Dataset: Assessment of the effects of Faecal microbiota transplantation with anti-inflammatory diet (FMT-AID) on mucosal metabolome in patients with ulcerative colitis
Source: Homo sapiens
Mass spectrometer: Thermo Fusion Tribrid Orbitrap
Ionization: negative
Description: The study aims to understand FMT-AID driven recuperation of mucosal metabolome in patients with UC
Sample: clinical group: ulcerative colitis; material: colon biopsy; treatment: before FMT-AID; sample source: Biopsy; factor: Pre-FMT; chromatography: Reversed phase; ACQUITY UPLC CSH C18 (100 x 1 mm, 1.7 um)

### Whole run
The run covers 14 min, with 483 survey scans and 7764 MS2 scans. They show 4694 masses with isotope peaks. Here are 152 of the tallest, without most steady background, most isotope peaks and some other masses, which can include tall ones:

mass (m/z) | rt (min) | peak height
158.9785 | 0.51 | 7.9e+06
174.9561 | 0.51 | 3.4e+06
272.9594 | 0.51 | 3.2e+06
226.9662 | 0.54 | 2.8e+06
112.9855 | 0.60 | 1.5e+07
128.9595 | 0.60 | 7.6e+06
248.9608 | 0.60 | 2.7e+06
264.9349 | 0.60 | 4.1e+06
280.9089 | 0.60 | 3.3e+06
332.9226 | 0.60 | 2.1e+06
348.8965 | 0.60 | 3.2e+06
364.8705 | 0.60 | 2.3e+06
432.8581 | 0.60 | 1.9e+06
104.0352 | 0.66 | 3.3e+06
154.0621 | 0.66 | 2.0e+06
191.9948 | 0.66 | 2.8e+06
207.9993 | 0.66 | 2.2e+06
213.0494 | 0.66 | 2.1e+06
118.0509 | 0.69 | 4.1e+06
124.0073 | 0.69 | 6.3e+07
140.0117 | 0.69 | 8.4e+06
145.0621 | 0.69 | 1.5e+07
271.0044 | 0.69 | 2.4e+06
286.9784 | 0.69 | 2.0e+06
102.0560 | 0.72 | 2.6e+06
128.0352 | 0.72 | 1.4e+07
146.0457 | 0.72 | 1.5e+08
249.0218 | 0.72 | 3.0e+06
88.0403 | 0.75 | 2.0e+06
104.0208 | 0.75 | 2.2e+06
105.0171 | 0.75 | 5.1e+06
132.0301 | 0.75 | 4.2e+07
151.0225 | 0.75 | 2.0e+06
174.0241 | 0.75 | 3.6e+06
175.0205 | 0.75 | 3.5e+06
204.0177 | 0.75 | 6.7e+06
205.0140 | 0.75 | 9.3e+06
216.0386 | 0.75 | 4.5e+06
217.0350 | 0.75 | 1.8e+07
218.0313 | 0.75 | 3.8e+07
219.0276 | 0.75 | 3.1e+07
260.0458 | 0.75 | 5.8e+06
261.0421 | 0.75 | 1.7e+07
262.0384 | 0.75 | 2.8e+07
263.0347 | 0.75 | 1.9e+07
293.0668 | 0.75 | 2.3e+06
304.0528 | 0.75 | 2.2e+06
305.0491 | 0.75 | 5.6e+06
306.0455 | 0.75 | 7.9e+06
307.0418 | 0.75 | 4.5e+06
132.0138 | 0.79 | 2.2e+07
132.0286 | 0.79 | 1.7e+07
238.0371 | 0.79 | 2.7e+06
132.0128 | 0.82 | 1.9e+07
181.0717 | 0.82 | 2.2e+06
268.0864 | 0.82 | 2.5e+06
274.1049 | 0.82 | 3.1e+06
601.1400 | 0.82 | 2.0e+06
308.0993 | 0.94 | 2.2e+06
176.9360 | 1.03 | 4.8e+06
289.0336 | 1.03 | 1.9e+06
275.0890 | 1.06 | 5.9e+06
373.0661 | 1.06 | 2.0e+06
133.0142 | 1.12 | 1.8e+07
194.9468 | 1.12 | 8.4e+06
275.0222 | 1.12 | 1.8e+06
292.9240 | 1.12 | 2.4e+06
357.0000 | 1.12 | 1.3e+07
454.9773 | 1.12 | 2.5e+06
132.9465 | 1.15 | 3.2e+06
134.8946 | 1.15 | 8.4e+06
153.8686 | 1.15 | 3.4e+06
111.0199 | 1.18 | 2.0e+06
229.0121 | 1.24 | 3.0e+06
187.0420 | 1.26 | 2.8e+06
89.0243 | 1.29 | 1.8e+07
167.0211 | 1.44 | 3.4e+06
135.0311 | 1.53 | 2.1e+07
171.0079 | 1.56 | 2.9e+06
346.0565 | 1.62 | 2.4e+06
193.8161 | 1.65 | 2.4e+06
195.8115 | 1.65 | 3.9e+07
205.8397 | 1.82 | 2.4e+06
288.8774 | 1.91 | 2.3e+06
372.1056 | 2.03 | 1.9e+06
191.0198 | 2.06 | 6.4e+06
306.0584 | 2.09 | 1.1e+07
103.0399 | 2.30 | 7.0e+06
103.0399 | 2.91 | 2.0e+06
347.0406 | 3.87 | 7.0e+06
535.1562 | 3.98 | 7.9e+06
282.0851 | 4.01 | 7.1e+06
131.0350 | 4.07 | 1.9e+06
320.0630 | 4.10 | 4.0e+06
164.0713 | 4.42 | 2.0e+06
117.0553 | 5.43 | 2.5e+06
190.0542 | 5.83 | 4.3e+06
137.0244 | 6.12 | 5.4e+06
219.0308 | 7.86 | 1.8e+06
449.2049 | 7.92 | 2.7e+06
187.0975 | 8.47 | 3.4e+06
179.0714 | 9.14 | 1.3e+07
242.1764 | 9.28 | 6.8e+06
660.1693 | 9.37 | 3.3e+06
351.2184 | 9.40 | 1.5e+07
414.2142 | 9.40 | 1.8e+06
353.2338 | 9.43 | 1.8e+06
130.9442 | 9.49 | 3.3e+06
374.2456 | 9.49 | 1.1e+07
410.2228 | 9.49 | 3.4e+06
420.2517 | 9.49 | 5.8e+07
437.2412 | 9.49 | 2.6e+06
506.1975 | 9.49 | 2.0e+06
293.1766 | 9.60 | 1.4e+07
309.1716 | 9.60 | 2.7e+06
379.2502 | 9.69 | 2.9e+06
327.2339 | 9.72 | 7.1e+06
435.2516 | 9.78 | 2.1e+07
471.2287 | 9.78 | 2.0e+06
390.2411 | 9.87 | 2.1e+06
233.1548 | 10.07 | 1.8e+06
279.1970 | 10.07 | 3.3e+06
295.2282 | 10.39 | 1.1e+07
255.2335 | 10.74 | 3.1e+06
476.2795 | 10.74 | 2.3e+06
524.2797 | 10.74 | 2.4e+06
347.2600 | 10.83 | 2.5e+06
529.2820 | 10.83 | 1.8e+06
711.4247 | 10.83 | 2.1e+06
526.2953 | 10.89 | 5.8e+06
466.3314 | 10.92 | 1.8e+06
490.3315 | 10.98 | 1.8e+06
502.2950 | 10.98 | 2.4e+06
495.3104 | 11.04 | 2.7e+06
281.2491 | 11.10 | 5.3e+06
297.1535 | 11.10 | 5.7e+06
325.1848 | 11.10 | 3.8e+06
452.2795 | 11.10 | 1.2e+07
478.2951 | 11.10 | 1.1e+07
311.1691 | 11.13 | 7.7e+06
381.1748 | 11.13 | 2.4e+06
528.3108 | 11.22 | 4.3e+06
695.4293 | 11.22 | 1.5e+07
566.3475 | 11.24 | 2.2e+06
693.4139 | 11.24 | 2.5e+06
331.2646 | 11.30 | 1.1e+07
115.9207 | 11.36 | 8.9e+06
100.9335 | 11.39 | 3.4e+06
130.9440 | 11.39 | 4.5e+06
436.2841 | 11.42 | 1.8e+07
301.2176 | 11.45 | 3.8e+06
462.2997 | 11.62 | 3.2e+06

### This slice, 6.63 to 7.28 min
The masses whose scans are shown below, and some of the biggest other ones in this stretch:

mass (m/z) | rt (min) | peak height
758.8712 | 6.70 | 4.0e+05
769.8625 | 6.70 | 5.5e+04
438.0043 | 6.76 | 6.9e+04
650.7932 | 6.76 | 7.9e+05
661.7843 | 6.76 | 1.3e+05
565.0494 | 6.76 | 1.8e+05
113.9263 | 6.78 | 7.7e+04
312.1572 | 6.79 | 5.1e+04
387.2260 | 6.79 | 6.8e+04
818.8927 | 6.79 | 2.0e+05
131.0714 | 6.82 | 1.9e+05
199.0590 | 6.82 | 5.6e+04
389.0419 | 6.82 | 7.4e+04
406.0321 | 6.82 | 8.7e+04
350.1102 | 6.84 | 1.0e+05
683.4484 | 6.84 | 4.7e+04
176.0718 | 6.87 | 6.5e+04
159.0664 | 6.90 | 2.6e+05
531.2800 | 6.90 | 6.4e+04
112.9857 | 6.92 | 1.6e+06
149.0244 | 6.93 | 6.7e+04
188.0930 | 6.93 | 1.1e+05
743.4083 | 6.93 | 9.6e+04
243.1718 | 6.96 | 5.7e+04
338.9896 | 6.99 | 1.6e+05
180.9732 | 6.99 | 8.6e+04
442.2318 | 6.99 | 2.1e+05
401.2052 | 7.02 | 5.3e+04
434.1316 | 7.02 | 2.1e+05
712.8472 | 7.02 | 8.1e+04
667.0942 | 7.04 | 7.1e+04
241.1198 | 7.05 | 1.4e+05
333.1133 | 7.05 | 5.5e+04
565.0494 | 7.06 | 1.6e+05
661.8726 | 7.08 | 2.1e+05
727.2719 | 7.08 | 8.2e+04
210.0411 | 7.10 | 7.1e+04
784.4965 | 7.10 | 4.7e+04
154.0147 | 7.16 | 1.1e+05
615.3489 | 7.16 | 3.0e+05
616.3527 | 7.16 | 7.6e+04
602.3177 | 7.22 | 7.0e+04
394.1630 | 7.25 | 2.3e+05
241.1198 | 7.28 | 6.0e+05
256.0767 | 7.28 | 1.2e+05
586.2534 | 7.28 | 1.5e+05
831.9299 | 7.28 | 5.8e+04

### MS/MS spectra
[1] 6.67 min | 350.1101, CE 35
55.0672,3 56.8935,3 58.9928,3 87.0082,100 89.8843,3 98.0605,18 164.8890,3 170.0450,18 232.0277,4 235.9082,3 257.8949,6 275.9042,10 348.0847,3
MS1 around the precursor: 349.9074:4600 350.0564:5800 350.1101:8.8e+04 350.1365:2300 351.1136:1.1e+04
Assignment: Likely formula C13H21NO10 ([M-H]-, ion C13H20NO10-). (p = 0.94). Likely class: Organooxygen compounds.
Peak assignments:
  87.0082 = C3H3O3-
  98.0605 = C5H8NO-
  170.0450 = C7H8NO4-
Ranked candidates for C13H21NO10 [M-H]-:
  N-Acetyl-9-O-acetylneuraminic acid, CC(=O)NC1C(O)CC(O)(C(=O)O)OC1C(O)C(O)COC(C)=O (49%)
  7-O-Acetyl-N-acetylneuraminic acid, CC(=O)NC1C(O)CC(O)(C(=O)O)OC1C(OC(C)=O)C(O)CO (11%)
  CC(=O)NC1C(OC(C)=O)CC(O)(C(=O)O)OC1C(O)C(O)CO (6%)
  CC(=O)NC1C(O)CC(O)(C(=O)O)OC1C(O)C(CO)OC(C)=O (4%)
  other (30%)

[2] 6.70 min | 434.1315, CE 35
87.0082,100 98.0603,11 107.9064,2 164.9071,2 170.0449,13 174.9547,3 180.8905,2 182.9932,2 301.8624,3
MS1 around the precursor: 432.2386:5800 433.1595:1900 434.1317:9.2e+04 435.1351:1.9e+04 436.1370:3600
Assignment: Ion formula probably C17H24NO12-. (p = 0.72).
Peak assignments:
  87.0082 = C3H3O3-
  98.0603 = C5H8NO-
  170.0449 = C7H8NO4-
Ranked candidates for C17H25NO12 [M-H]-:
  CC(=O)NC1C(O)CC(O)(C(=O)O)OC1C(OC(C)=O)C(COC(C)=O)OC(C)=O (33%)
  other (67%)

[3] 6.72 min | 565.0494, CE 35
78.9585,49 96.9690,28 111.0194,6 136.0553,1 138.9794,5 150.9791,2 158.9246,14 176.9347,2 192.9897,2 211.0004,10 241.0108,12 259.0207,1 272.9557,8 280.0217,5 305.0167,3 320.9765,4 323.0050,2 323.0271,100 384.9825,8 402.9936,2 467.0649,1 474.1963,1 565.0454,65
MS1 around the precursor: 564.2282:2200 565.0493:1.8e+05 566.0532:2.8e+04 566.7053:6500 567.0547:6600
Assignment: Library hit: Uridine diphosphate glucose; C15H24N2O17P2; [M-H]-; O=c1nc(O)ccn1C1OC(COP(=O)(O)OP(=O)(O)OC2OC(CO)C(O)C(O)C2O)C(O)C1O. Isomers are not excluded. Compound class: Pyrimidine nucleotides.
Peak assignments:
  78.9585 = O3P-
  96.9690 = H2O4P-
  111.0194 = C4H3N2O2-
  138.9794 = C2H4O5P-
  150.9791 = C3H4O5P-
  192.9897 = C5H6O6P-
  211.0004 = C5H8O7P-
  241.0108 = C6H10O8P-
  280.0217 = C8H11NO8P-
  320.9765 = C6H11O11P2-
  384.9825 = C9H11N2O11P2-
  402.9936 = C9H13N2O12P2-
  565.0454 = precursor

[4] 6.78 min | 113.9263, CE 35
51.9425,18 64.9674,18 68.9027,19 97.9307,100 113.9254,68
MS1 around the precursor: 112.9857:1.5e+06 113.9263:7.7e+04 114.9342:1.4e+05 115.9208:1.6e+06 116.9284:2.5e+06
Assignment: Reads as inorganic or metal-containing ion. (p = 0.65)

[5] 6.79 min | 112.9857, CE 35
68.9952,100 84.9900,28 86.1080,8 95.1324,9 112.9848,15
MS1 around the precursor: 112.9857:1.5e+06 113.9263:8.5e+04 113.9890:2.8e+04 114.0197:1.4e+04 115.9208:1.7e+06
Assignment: Likely formula C2HF3O2 ([M-H]-, ion C2F3O2-). (p = 0.98).
Peak assignments:
  68.9952 = CF3-
  84.9900 = CF3O-
  112.9848 = precursor
Ranked candidates for C2HF3O2 [M-H]-:
  Trifluoroacetic acid, O=C(O)C(F)(F)F (41%)
  2,2-difluoro-2-hydroxyacetyl fluoride, O=C(F)C(O)(F)F (23%)
  other (36%)

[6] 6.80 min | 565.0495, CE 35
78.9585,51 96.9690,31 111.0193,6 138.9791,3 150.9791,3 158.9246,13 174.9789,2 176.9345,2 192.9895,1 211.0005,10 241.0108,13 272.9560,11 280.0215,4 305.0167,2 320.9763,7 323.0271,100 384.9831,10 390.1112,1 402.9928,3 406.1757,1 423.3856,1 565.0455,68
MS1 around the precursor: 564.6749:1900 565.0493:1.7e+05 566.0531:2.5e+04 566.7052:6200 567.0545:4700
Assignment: Neutral formula C15H24N2O17P2 ([M-H]-); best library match Uridine diphosphate glucose, SMILES OC1C(OP(=O)(O)OP(=O)(O)OCC2OC(n3ccc(O)nc3=O)C(O)C2O)OC(CO)C(O)C1O. Regioisomers cannot be ruled out by MS2. Class: Pyrimidine nucleotides.
Peak assignments:
  78.9585 = O3P-
  96.9690 = H2O4P-
  111.0193 = C4H3N2O2-
  138.9791 = C2H4O5P-
  150.9791 = C3H4O5P-
  174.9789 = C5H4O5P-
  192.9895 = C5H6O6P-
  211.0005 = C5H8O7P-
  241.0108 = C6H10O8P-
  280.0215 = C8H11NO8P-
  384.9831 = C9H11N2O11P2-
  402.9928 = C9H13N2O12P2-
  565.0455 = precursor

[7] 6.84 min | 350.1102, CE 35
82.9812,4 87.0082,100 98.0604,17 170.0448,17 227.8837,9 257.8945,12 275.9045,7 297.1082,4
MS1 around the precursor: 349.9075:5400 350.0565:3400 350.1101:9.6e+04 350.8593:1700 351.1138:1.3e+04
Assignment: Likely formula C13H21NO10 ([M-H]-, ion C13H20NO10-). (p = 0.95). Likely class: Organooxygen compounds.
Peak assignments:
  87.0082 = C3H3O3-
  98.0604 = C5H8NO-
  170.0448 = C7H8NO4-
Ranked candidates for C13H21NO10 [M-H]-:
  N-Acetyl-9-O-acetylneuraminic acid, CC(=O)NC1C(O)CC(O)(C(=O)O)OC1C(O)C(O)COC(C)=O (49%)
  7-O-Acetyl-N-acetylneuraminic acid, CC(=O)NC1C(O)CC(O)(C(=O)O)OC1C(OC(C)=O)C(O)CO (11%)
  CC(=O)NC1C(OC(C)=O)CC(O)(C(=O)O)OC1C(O)C(O)CO (6%)
  CC(=O)NC1C(O)CC(O)(C(=O)O)OC1C(O)C(CO)OC(C)=O (4%)
  other (30%)

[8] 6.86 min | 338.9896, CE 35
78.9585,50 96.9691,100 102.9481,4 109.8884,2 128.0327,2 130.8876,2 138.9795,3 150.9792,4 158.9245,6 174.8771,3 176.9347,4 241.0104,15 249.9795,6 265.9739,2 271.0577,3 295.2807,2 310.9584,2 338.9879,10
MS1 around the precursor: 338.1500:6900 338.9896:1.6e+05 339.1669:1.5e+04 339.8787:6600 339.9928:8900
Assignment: Likely formula C6H14O12P2 ([M-H]-, ion C6H13O12P2-). (p = 0.99). Likely class: Organooxygen compounds.
Peak assignments:
  78.9585 = O3P-
  96.9691 = H2O4P-
  150.9792 = C3H4O5P-
  241.0104 = C6H10O8P-
  338.9879 = precursor

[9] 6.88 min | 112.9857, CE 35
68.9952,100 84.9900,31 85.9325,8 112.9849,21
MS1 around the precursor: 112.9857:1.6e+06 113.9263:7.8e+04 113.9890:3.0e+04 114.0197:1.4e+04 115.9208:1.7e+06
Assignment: Likely formula C2HF3O2 ([M-H]-, ion C2F3O2-). (p = 0.99). Likely class: Carboxylic acids and derivatives.
Peak assignments:
  68.9952 = CF3-
  84.9900 = CF3O-
  112.9849 = precursor
Ranked candidates for C2HF3O2 [M-H]-:
  Trifluoroacetic acid, O=C(O)C(F)(F)F (41%)
  2,2-difluoro-2-hydroxyacetyl fluoride, O=C(F)C(O)(F)F (23%)
  other (36%)

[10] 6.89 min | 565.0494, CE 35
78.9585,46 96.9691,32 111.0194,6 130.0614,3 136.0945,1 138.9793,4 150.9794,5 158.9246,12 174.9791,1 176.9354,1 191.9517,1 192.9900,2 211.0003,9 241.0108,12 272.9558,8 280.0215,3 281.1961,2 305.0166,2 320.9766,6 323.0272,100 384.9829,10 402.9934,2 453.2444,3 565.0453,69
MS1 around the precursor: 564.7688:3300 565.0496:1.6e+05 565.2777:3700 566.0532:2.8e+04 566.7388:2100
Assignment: [M-H]-, C15H24N2O17P2, n1c(O)ccn(C2OC(COP(=O)(O)OP(=O)(O)OC3OC(CO)C(O)C(O)C3O)C(O)C2O)c1=O, Uridine diphosphate glucose [level 2] Isomers are not excluded. Compound class: Nucleosides, nucleotides, and analogues > Pyrimidine nucleotides.
Peak assignments:
  78.9585 = O3P-
  96.9691 = H2O4P-
  111.0194 = C4H3N2O2-
  138.9793 = C2H4O5P-
  150.9794 = C3H4O5P-
  174.9791 = C5H4O5P-
  192.9900 = C5H6O6P-
  211.0003 = C5H8O7P-
  241.0108 = C6H10O8P-
  280.0215 = C8H11NO8P-
  320.9766 = C6H11O11P2-
  384.9829 = C9H11N2O11P2-
  402.9934 = C9H13N2O12P2-
  565.0453 = precursor

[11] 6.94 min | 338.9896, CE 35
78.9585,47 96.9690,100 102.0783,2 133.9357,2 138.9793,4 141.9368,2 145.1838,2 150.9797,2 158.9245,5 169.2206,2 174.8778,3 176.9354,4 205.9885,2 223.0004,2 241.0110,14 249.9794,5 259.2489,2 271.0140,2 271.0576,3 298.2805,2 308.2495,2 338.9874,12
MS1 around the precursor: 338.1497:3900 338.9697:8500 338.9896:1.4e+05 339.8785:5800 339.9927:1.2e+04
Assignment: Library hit: Fosfructose; C6H14O12P2; [M-H]-; O=P(O)(O)OCC1OC(O)(COP(=O)(O)O)C(O)C1O. Alternative with the same formula: Fructose 1,6-biphosphate (O=C(C(O)COP(=O)(O)O)C(O)C(O)COP(=O)(O)O). (Organic oxygen compounds > Organooxygen compounds).
Peak assignments:
  78.9585 = O3P-
  96.9690 = H2O4P-
  138.9793 = C2H4O5P-
  150.9797 = C3H4O5P-
  241.0110 = C6H10O8P-
  338.9874 = precursor

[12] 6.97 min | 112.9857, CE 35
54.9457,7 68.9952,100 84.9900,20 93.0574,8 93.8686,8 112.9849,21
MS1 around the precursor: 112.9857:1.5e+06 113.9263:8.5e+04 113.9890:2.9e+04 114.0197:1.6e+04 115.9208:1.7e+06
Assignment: Likely formula C2HF3O2 ([M-H]-, ion C2F3O2-). (p = 0.98).
Peak assignments:
  68.9952 = CF3-
  84.9900 = CF3O-
  112.9849 = precursor
Ranked candidates for C2HF3O2 [M-H]-:
  Trifluoroacetic acid, O=C(O)C(F)(F)F (41%)
  2,2-difluoro-2-hydroxyacetyl fluoride, O=C(F)C(O)(F)F (25%)
  other (34%)

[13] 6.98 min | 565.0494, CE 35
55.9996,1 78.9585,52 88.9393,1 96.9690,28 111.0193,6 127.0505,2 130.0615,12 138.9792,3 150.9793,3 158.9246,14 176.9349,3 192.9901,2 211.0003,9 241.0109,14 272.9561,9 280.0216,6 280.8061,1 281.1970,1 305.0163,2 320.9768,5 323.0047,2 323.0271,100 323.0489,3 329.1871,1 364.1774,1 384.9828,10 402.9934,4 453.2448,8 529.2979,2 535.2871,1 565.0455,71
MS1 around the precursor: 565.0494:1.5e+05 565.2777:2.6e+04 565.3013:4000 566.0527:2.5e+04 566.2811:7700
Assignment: C15H24N2O17P2, seen as [M-H]-. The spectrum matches Uridine diphosphate glucose, O1C(COP(=O)(O)OP(=O)(O)OC2OC(CO)C(O)C(O)C2O)C(O)C(O)C1n1ccc(O)nc1=O (MSI level 2). Stereochemistry is not determined. Belongs to Pyrimidine nucleotides.
Peak assignments:
  78.9585 = O3P-
  96.9690 = H2O4P-
  111.0193 = C4H3N2O2-
  138.9792 = C2H4O5P-
  150.9793 = C3H4O5P-
  192.9901 = C5H6O6P-
  211.0003 = C5H8O7P-
  241.0109 = C6H10O8P-
  280.0216 = C8H11NO8P-
  305.0163 = C9H10N2O8P-
  320.9768 = C6H11O11P2-
  384.9828 = C9H11N2O11P2-
  402.9934 = C9H13N2O12P2-
  565.0455 = precursor

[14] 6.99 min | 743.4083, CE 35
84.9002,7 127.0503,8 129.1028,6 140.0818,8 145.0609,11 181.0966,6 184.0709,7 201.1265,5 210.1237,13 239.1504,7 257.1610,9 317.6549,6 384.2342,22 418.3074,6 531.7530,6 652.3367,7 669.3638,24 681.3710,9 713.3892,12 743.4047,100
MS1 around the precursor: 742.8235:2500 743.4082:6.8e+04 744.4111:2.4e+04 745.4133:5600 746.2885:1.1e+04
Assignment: Unknown.

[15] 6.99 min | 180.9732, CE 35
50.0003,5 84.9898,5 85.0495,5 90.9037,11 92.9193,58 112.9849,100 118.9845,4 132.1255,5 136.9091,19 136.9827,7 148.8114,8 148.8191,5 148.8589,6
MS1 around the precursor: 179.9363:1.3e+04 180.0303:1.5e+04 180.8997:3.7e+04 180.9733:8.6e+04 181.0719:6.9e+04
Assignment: Likely formula C2HF3O2 ([M-H+HCOONa]-, ion C3HF3NaO4-). This ion alone may not settle the call. (p = 0.91).
Peak assignments:
  84.9898 = CF3O-
  112.9849 = C2F3O2-
  136.9827 = C2HF3NaO2-

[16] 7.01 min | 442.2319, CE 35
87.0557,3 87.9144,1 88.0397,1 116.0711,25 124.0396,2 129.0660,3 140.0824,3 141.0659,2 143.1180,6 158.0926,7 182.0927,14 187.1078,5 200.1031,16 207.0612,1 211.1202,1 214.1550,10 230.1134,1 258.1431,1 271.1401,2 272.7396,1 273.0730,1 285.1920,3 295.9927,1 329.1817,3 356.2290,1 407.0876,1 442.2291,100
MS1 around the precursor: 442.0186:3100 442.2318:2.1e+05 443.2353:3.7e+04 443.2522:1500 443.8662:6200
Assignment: Unassigned.

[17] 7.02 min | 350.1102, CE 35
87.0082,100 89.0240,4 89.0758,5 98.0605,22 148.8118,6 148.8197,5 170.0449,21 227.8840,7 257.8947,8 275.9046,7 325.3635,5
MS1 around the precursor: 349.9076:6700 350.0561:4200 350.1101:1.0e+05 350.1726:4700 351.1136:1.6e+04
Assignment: Likely formula C13H21NO10 ([M-H]-, ion C13H20NO10-). (p = 0.94). Likely class: Organooxygen compounds.
Peak assignments:
  87.0082 = C3H3O3-
  89.0240 = C3H5O3-
  98.0605 = C5H8NO-
  170.0449 = C7H8NO4-
Ranked candidates for C13H21NO10 [M-H]-:
  N-Acetyl-9-O-acetylneuraminic acid, CC(=O)NC1C(O)CC(O)(C(=O)O)OC1C(O)C(O)COC(C)=O (49%)
  7-O-Acetyl-N-acetylneuraminic acid, CC(=O)NC1C(O)CC(O)(C(=O)O)OC1C(OC(C)=O)C(O)CO (11%)
  CC(=O)NC1C(OC(C)=O)CC(O)(C(=O)O)OC1C(O)C(O)CO (6%)
  CC(=O)NC1C(O)CC(O)(C(=O)O)OC1C(O)C(CO)OC(C)=O (4%)
  other (30%)

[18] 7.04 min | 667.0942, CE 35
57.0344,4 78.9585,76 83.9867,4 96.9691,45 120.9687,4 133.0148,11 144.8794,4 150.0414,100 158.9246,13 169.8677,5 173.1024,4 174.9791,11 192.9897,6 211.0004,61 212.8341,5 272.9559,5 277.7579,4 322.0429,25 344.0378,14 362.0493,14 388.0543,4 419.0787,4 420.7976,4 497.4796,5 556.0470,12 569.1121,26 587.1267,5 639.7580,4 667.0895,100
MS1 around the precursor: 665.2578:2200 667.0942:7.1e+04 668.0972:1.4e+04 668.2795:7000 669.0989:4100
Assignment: Tentatively Nc1ccn(C2OC(COP(=O)(O)O)C(OP(=O)(O)OCC3OC(n4cnc5c(=O)[nH]c(N)nc54)C(O)C3O)C2O)c(=O)n1 or a related isomer (C19H26N8O15P2, [M-H]-). (p = 0.53). Likely class: Pyrimidine nucleotides.
Peak assignments:
  78.9585 = O3P-
  96.9691 = H2O4P-
  150.0414 = C5H4N5O-
  174.9791 = C5H4O5P-
  192.9897 = C5H6O6P-
  211.0004 = C5H8O7P-
  556.0470 = C15H20N5O14P2-
  569.1121 = C19H22N8O11P-
  667.0895 = precursor
Ranked candidates for C19H26N8O15P2 [M-H]-:
  Nc1ccn(C2OC(COP(=O)(O)O)C(OP(=O)(O)OCC3OC(n4cnc5c(=O)[nH]c(N)nc54)C(O)C3O)C2O)c(=O)n1 (22%)
  Nc1ccn(C2OC(COP(=O)(O)OC3C(COP(=O)(O)O)OC(n4cnc5c(O)nc(N)nc54)C3O)C(O)C2O)c(=O)n1 (9%)
  Nc1ccn(C2OC(CO)C(OP(=O)(O)OCC3OC(n4cnc5c(=O)[nH]c(N)nc54)C(O)C3OP(=O)(O)O)C2O)c(=O)n1 (7%)
  Nc1ccn(C2OC(COP(=O)(O)OC3C(CO)OC(n4cnc5c(=O)[nH]c(N)nc54)C3O)C(OP(=O)(O)O)C2O)c(=O)n1 (in silico) (3%)
  other (59%)

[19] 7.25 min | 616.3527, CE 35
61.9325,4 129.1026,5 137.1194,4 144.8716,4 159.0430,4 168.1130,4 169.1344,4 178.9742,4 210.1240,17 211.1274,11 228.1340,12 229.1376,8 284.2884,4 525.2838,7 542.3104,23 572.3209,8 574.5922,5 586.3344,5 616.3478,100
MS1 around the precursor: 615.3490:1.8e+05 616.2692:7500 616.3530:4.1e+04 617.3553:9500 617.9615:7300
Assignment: Likely formula C26H48N8O9 ([M-H]-, ion C26H47N8O9-). What was isolated is the M+1 isotope of that ion. (p = 0.87)

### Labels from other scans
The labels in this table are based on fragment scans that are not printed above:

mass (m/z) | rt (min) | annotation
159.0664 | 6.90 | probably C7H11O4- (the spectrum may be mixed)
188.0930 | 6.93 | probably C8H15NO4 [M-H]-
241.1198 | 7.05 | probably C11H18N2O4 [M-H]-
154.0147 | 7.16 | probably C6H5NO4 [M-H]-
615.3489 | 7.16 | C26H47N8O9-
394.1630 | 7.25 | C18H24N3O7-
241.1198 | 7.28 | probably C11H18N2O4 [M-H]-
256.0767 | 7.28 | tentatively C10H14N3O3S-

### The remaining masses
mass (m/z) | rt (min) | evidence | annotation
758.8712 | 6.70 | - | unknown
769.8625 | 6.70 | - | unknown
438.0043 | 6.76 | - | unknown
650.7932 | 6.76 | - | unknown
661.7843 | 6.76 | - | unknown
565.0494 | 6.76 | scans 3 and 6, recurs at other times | putatively Uridine diphosphate glucose or an isomer, C15H24N2O17P2 [M-H]- (perhaps background, or a peak's tail)
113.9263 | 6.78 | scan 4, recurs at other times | probably an inorganic or metal-containing ion (perhaps background, or a peak's tail)
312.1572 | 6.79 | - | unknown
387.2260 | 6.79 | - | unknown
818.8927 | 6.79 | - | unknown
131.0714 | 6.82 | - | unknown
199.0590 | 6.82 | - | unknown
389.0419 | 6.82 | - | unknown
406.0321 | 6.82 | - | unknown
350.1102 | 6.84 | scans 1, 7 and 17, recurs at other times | probably C13H21NO10 [M-H]- (perhaps background, or a peak's tail)
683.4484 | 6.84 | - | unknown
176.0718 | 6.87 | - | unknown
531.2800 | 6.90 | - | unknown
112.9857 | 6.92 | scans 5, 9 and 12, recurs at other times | probably C2HF3O2 [M-H]- (perhaps background, or a peak's tail)
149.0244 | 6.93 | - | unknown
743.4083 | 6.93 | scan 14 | unknown
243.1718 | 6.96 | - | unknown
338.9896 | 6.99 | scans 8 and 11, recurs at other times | putatively Fosfructose or an isomer, C6H14O12P2 [M-H]- (perhaps background, or a peak's tail)
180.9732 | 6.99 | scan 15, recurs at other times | probably C2HF3O2 [M-H+HCOONa]- (perhaps background, or a peak's tail)
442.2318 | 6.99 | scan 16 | unknown
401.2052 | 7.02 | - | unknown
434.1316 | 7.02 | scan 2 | tentatively C17H24NO12-
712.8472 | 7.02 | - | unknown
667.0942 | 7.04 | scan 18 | tentatively Nc1ccn(C2OC(COP(=O)(O)O)C(OP(=O)(O)OCC3OC(n4cnc5c(=O)[nH]c(N)nc54)C(O)C3O)C2O)c(=O)n1 or an isomer, C19H26N8O15P2 [M-H]-
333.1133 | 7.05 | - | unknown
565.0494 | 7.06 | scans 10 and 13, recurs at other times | putatively Uridine diphosphate glucose or an isomer, C15H24N2O17P2 [M-H]- (perhaps background, or a peak's tail)
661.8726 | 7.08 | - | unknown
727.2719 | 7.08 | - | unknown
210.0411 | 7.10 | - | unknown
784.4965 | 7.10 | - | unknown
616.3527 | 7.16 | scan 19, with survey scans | probably an isotope peak of 615.3489
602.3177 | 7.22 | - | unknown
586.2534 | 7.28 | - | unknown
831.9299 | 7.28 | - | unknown